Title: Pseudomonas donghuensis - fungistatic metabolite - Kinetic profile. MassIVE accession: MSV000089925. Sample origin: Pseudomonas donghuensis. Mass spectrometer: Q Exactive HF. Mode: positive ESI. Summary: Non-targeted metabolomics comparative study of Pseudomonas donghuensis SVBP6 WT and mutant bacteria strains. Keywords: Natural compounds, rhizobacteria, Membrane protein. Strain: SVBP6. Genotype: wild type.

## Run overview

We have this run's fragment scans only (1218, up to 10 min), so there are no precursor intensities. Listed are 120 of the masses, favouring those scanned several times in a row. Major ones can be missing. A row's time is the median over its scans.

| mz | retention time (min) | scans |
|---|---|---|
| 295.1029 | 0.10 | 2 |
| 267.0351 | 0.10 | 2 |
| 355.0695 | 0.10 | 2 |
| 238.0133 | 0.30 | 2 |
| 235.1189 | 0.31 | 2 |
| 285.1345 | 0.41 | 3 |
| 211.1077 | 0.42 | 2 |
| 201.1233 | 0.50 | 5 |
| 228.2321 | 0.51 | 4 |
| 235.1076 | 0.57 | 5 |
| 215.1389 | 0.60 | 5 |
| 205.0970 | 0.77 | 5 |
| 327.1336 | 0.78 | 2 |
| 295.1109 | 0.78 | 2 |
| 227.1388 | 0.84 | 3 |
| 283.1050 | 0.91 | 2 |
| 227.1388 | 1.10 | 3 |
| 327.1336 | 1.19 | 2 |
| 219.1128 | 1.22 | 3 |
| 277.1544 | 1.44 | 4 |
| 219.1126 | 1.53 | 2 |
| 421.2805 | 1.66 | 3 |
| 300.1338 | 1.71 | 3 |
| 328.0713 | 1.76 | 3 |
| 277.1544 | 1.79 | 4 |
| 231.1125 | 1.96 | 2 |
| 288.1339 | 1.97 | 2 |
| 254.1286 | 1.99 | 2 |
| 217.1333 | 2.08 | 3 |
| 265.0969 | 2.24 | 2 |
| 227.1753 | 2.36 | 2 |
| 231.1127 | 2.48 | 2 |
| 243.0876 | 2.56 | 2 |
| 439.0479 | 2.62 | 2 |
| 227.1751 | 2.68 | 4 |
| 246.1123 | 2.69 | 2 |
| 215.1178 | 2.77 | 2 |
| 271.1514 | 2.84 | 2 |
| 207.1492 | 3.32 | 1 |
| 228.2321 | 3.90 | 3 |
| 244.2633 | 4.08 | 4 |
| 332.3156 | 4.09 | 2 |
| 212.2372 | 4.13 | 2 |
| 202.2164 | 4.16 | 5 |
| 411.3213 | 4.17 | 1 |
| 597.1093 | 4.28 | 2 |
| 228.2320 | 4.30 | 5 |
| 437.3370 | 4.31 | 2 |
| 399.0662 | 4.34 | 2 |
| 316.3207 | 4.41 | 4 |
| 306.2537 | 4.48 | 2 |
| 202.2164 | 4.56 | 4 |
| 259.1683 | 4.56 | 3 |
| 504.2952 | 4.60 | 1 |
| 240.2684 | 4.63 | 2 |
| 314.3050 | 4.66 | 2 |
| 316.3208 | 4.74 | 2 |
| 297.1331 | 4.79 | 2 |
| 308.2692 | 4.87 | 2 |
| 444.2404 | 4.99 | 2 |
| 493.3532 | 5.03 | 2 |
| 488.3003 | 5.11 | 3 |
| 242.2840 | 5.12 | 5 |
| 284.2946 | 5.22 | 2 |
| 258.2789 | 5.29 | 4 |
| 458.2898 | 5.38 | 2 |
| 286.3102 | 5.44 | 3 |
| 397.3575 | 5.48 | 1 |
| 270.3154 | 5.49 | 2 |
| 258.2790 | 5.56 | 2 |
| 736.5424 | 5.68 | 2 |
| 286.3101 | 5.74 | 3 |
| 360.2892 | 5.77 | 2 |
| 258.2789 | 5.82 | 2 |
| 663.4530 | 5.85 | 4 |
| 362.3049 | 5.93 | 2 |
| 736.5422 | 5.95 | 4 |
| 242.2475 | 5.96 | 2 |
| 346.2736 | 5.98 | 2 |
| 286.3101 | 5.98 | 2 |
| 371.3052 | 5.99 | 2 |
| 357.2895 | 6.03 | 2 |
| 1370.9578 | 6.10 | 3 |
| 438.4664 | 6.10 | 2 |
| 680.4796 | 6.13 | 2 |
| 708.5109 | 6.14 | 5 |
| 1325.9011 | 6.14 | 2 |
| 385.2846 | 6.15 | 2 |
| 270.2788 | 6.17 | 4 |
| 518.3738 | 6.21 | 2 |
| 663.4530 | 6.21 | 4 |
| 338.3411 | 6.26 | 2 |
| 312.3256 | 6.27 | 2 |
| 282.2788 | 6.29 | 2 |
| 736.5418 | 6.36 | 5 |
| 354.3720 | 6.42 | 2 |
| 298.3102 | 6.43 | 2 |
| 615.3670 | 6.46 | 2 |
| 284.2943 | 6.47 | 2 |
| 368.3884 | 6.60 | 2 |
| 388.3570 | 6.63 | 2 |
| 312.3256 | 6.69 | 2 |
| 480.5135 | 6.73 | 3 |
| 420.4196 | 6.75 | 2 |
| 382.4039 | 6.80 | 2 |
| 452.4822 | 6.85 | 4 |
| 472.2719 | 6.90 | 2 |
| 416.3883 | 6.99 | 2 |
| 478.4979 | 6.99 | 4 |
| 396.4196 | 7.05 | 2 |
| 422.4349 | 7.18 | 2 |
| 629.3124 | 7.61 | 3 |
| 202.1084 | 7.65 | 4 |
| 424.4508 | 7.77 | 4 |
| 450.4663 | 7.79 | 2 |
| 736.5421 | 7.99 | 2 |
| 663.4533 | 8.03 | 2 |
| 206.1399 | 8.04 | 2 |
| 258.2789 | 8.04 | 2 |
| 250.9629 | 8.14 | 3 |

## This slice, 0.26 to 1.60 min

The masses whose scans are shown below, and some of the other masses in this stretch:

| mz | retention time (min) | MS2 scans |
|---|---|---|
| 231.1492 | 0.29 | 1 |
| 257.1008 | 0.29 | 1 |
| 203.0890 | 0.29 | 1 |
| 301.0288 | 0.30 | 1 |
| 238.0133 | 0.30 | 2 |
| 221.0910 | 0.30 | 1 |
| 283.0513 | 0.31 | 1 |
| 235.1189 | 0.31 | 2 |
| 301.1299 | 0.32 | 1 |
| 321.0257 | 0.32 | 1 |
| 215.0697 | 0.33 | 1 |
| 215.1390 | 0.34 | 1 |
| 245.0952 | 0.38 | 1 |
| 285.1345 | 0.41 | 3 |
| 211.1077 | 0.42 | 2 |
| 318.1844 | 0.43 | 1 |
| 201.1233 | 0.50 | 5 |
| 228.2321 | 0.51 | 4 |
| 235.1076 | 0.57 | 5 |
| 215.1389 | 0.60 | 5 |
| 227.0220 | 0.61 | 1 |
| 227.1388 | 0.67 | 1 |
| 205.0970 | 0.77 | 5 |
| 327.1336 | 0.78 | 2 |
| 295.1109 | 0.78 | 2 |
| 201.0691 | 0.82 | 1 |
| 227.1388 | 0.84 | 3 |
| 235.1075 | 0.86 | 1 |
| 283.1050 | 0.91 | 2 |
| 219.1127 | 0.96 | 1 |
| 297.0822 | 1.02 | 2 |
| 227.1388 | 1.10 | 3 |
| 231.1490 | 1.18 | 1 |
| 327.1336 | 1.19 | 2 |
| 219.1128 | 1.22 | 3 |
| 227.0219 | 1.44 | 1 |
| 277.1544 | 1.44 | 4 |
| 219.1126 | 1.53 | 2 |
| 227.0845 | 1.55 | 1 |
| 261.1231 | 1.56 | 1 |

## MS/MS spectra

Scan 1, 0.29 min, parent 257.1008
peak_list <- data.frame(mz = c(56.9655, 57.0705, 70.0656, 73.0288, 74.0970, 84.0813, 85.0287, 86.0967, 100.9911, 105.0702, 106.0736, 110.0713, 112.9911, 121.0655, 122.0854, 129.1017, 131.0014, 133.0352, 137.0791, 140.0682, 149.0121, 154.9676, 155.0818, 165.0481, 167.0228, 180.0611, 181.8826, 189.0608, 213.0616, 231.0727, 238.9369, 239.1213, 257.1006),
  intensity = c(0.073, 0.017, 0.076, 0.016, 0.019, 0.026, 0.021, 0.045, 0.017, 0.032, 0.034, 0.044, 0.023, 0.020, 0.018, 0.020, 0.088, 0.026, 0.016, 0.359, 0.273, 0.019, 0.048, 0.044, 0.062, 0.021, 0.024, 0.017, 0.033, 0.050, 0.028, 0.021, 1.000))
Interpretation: [M+Na]+ of C11H14N4O2, probably Cyclo(his-pro), O=C1C(Cc2cnc[nH]2)N=C(O)C2CCCN12. Class: Carboxylic acids and derivatives. Another ion of the same compound would help confirm this.

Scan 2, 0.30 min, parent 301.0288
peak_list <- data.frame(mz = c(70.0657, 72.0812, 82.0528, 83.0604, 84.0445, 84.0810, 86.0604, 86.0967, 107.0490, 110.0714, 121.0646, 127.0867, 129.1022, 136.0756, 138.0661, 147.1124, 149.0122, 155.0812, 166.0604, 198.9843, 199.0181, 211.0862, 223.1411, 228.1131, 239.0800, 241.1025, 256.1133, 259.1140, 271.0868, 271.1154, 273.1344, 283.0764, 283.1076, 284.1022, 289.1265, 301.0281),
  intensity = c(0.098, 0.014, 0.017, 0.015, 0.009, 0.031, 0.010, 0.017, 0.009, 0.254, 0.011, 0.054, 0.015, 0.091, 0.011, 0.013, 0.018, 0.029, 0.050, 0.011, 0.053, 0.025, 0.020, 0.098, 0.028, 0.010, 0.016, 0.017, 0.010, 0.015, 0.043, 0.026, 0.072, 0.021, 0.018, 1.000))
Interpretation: Small ions: 86.0967 C5H12N+, 84.0810 C5H10N+, 83.0604 C4H7N2+, 72.0812 C4H10N+. No formula scored well. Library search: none.

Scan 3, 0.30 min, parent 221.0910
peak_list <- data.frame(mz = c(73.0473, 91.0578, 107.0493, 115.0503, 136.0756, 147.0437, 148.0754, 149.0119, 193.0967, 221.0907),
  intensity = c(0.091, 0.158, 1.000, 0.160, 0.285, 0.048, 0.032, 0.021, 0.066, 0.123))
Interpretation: Likely O=C1CNC(=O)C(Cc2ccc(O)cc2)N1 or a close isomer (C11H12N2O3, [M+H]+). Class: Carboxylic acids and derivatives.

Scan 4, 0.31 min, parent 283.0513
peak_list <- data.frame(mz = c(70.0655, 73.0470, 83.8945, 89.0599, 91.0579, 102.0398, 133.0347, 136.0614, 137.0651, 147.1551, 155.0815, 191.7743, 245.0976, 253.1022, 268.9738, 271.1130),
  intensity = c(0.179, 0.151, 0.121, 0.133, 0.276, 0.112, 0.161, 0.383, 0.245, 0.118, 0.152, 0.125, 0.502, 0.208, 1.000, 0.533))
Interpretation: The ion is C10H16KN2O3S+. Another ion of the same compound would help confirm this. Much of the strong signal is not assigned to this ion.

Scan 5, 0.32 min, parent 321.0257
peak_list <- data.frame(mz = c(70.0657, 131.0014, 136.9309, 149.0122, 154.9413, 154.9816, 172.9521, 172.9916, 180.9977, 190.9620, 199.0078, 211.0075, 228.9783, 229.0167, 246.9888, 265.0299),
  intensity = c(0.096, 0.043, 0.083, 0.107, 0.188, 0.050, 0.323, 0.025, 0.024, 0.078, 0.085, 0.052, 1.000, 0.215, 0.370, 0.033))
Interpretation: Likely inorganic or metal-containing ion.

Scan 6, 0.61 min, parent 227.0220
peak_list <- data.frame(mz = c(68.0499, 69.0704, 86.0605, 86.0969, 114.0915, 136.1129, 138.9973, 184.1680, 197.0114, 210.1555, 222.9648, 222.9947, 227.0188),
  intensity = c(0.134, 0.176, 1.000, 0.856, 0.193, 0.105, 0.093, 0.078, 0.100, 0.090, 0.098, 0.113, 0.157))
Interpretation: Neutral losses: CH2O to 197.0114. Small ions: 69.0704 C5H9+, 68.0499 C4H6N+. No formula scored well. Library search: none.

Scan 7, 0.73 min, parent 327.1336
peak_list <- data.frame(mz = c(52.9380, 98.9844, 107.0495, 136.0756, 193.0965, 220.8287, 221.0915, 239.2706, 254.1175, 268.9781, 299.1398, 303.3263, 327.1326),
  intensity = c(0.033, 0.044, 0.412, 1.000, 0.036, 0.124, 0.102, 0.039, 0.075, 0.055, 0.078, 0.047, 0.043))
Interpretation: Tentatively O=C1NC(Cc2ccc(O)cc2)C(=O)NC1Cc1ccc(O)cc1 or a related isomer (C18H18N2O4, [M+H]+). Class: Carboxylic acids and derivatives.

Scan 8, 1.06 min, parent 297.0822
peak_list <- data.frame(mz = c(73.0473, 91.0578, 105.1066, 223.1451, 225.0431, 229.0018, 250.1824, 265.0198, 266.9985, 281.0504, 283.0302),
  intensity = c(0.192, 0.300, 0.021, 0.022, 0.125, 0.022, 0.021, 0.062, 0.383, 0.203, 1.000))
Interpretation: Likely iron adduct ion: FeC10H25O4S+.

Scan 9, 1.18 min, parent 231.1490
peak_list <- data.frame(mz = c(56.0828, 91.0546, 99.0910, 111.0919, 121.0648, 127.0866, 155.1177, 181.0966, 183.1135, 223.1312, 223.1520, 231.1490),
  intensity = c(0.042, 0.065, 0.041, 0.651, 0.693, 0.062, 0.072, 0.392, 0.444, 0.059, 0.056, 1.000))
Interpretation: Ion formula probably C14H19N2O+.

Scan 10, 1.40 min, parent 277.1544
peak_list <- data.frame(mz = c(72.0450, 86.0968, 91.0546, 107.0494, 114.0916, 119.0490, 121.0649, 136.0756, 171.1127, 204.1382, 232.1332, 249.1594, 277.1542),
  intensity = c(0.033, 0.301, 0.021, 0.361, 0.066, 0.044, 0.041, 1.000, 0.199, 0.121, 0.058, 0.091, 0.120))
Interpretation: C15H20N2O3, seen as [M+H]+. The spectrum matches Cyclo(Tyr-Leu), CC(C)CC1NC(=O)C(Cc2ccc(O)cc2)NC1=O (MSI level 2). Regioisomers cannot be ruled out by MS2. (Organic acids and derivatives > Carboxylic acids and derivatives)

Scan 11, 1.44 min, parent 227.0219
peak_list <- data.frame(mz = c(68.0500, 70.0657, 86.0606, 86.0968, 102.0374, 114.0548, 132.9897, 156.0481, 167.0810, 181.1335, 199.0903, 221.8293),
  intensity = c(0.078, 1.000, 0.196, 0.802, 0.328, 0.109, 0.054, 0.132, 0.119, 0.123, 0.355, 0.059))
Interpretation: Small ions: 68.0500 C4H6N+. No formula scored well. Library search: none.

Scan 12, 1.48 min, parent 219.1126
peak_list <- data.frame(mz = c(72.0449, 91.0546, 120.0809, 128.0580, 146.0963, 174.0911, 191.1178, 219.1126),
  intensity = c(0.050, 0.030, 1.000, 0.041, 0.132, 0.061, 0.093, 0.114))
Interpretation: The ion is C12H15N2O2+. Class: Carboxylic acids and derivatives.
Candidates for C12H14N2O2 [M+H]+, with the chance of each:
  Cyclo(L-Phe-Ala), CC1NC(=O)C(Cc2ccccc2)NC1=O: 0.46
  none of these: 0.54

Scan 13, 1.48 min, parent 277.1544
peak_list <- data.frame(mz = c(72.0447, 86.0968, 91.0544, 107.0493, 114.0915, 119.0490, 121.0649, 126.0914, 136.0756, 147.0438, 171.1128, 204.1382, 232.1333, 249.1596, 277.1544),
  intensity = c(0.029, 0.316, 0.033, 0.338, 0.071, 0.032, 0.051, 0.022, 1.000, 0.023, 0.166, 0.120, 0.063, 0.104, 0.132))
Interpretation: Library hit: Cyclo(Tyr-Leu); C15H20N2O3; [M+H]+; CC(C)CC1NC(=O)C(Cc2ccc(O)cc2)NC1=O. Regioisomers cannot be ruled out by MS2. Class: Organic acids and derivatives > Carboxylic acids and derivatives.

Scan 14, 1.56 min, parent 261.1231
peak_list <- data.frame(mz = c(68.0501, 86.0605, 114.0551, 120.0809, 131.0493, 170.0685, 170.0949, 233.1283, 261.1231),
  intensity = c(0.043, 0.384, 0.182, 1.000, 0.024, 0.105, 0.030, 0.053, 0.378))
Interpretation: Tentative: cyclo(Phe-4-Hyp) (C14H16N2O3, [M+H]+), O=C1NC(Cc2ccccc2)C(=O)N2CC(O)CC12, or a close isomer. The isomer cyclo(-L-Phe-D-6-Hyp) (O=C1C(Cc2ccccc2)NC(=O)C2(O)CCCN12) fits about as well.

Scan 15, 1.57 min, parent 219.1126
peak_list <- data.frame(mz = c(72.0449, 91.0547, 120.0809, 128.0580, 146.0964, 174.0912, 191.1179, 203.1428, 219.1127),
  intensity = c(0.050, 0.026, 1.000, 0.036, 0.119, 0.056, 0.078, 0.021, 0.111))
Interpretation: The ion is C12H15N2O2+. Class: Carboxylic acids and derivatives.
Candidates for C12H14N2O2 [M+H]+, with the chance of each:
  Cyclo(L-Phe-Ala), CC1NC(=O)C(Cc2ccccc2)NC1=O: 0.46
  none of these: 0.54

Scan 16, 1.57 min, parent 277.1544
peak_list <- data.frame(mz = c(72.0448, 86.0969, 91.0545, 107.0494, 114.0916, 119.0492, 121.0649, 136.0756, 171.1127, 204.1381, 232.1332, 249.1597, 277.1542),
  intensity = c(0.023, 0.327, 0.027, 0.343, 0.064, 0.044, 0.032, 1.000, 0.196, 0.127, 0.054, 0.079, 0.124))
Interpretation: [M+H]+ of Cyclo(Tyr-Leu) (C15H20N2O3); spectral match. CC(C)CC1NC(=O)C(Cc2ccc(O)cc2)NC1=O Isomers are not excluded.

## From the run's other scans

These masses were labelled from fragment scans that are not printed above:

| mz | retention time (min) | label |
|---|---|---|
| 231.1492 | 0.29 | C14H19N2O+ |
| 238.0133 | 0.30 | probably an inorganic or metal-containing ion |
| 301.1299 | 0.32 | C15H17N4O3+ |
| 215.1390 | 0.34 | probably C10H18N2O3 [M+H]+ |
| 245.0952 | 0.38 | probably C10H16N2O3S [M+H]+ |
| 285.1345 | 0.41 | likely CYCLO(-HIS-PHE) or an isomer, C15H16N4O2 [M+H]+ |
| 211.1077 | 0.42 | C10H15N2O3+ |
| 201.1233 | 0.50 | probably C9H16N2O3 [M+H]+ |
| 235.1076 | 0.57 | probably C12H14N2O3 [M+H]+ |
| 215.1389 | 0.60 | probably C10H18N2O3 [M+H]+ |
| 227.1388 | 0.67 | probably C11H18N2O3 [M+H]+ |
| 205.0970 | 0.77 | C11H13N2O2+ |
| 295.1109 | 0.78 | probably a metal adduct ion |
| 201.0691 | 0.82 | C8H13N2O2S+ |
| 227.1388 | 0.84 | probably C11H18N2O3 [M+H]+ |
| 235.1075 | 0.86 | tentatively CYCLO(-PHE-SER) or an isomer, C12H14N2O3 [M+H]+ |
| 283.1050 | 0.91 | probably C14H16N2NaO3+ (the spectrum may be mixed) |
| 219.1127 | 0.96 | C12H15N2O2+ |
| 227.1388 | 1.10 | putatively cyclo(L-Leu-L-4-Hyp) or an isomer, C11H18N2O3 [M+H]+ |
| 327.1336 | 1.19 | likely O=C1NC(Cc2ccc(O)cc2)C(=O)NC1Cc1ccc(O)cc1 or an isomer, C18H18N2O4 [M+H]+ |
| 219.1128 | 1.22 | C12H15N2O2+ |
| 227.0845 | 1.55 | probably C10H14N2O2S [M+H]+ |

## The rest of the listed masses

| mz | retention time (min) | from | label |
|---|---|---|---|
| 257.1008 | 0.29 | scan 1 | likely Cyclo(his-pro), C11H14N4O2 [M+Na]+ |
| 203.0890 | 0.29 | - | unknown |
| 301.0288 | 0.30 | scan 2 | unknown |
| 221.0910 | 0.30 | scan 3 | likely O=C1CNC(=O)C(Cc2ccc(O)cc2)N1 or an isomer, C11H12N2O3 [M+H]+ |
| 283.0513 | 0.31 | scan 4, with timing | probably [M+K]+ of the molecule that gives 245.0952 (C10H16N2O3S) |
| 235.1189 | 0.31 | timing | probably [M+H]+ of the molecule that gives 257.1008 (likely Cyclo(his-pro)) |
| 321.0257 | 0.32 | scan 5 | probably an inorganic or metal-containing ion |
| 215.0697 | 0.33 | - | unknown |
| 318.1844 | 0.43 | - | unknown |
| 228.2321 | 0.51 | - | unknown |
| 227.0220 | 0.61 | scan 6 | unknown |
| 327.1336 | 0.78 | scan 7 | tentatively O=C1NC(Cc2ccc(O)cc2)C(=O)NC1Cc1ccc(O)cc1 or an isomer, C18H18N2O4 [M+H]+ |
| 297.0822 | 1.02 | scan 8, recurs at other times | probably an iron adduct ion (perhaps background, or a peak's tail) |
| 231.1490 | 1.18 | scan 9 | tentatively C14H19N2O+ |
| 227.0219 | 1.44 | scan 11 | unknown |
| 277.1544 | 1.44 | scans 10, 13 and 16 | putatively Cyclo(Tyr-Leu) or an isomer, C15H20N2O3 [M+H]+ |
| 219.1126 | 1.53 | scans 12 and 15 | C12H15N2O2+ |
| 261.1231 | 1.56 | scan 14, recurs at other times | tentatively cyclo(Phe-4-Hyp) or an isomer, C14H16N2O3 [M+H]+ (perhaps background, or a peak's tail) |

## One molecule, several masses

- At 0.29 min, 2 masses probably come from one molecule, likely Cyclo(his-pro) (C11H14N4O2): 257.1008 [M+Na]+ and 235.1189 [M+H]+.
- At 0.38 min, 2 masses probably come from one molecule, C10H16N2O3S: 245.0952 [M+H]+ and 283.0513 [M+K]+.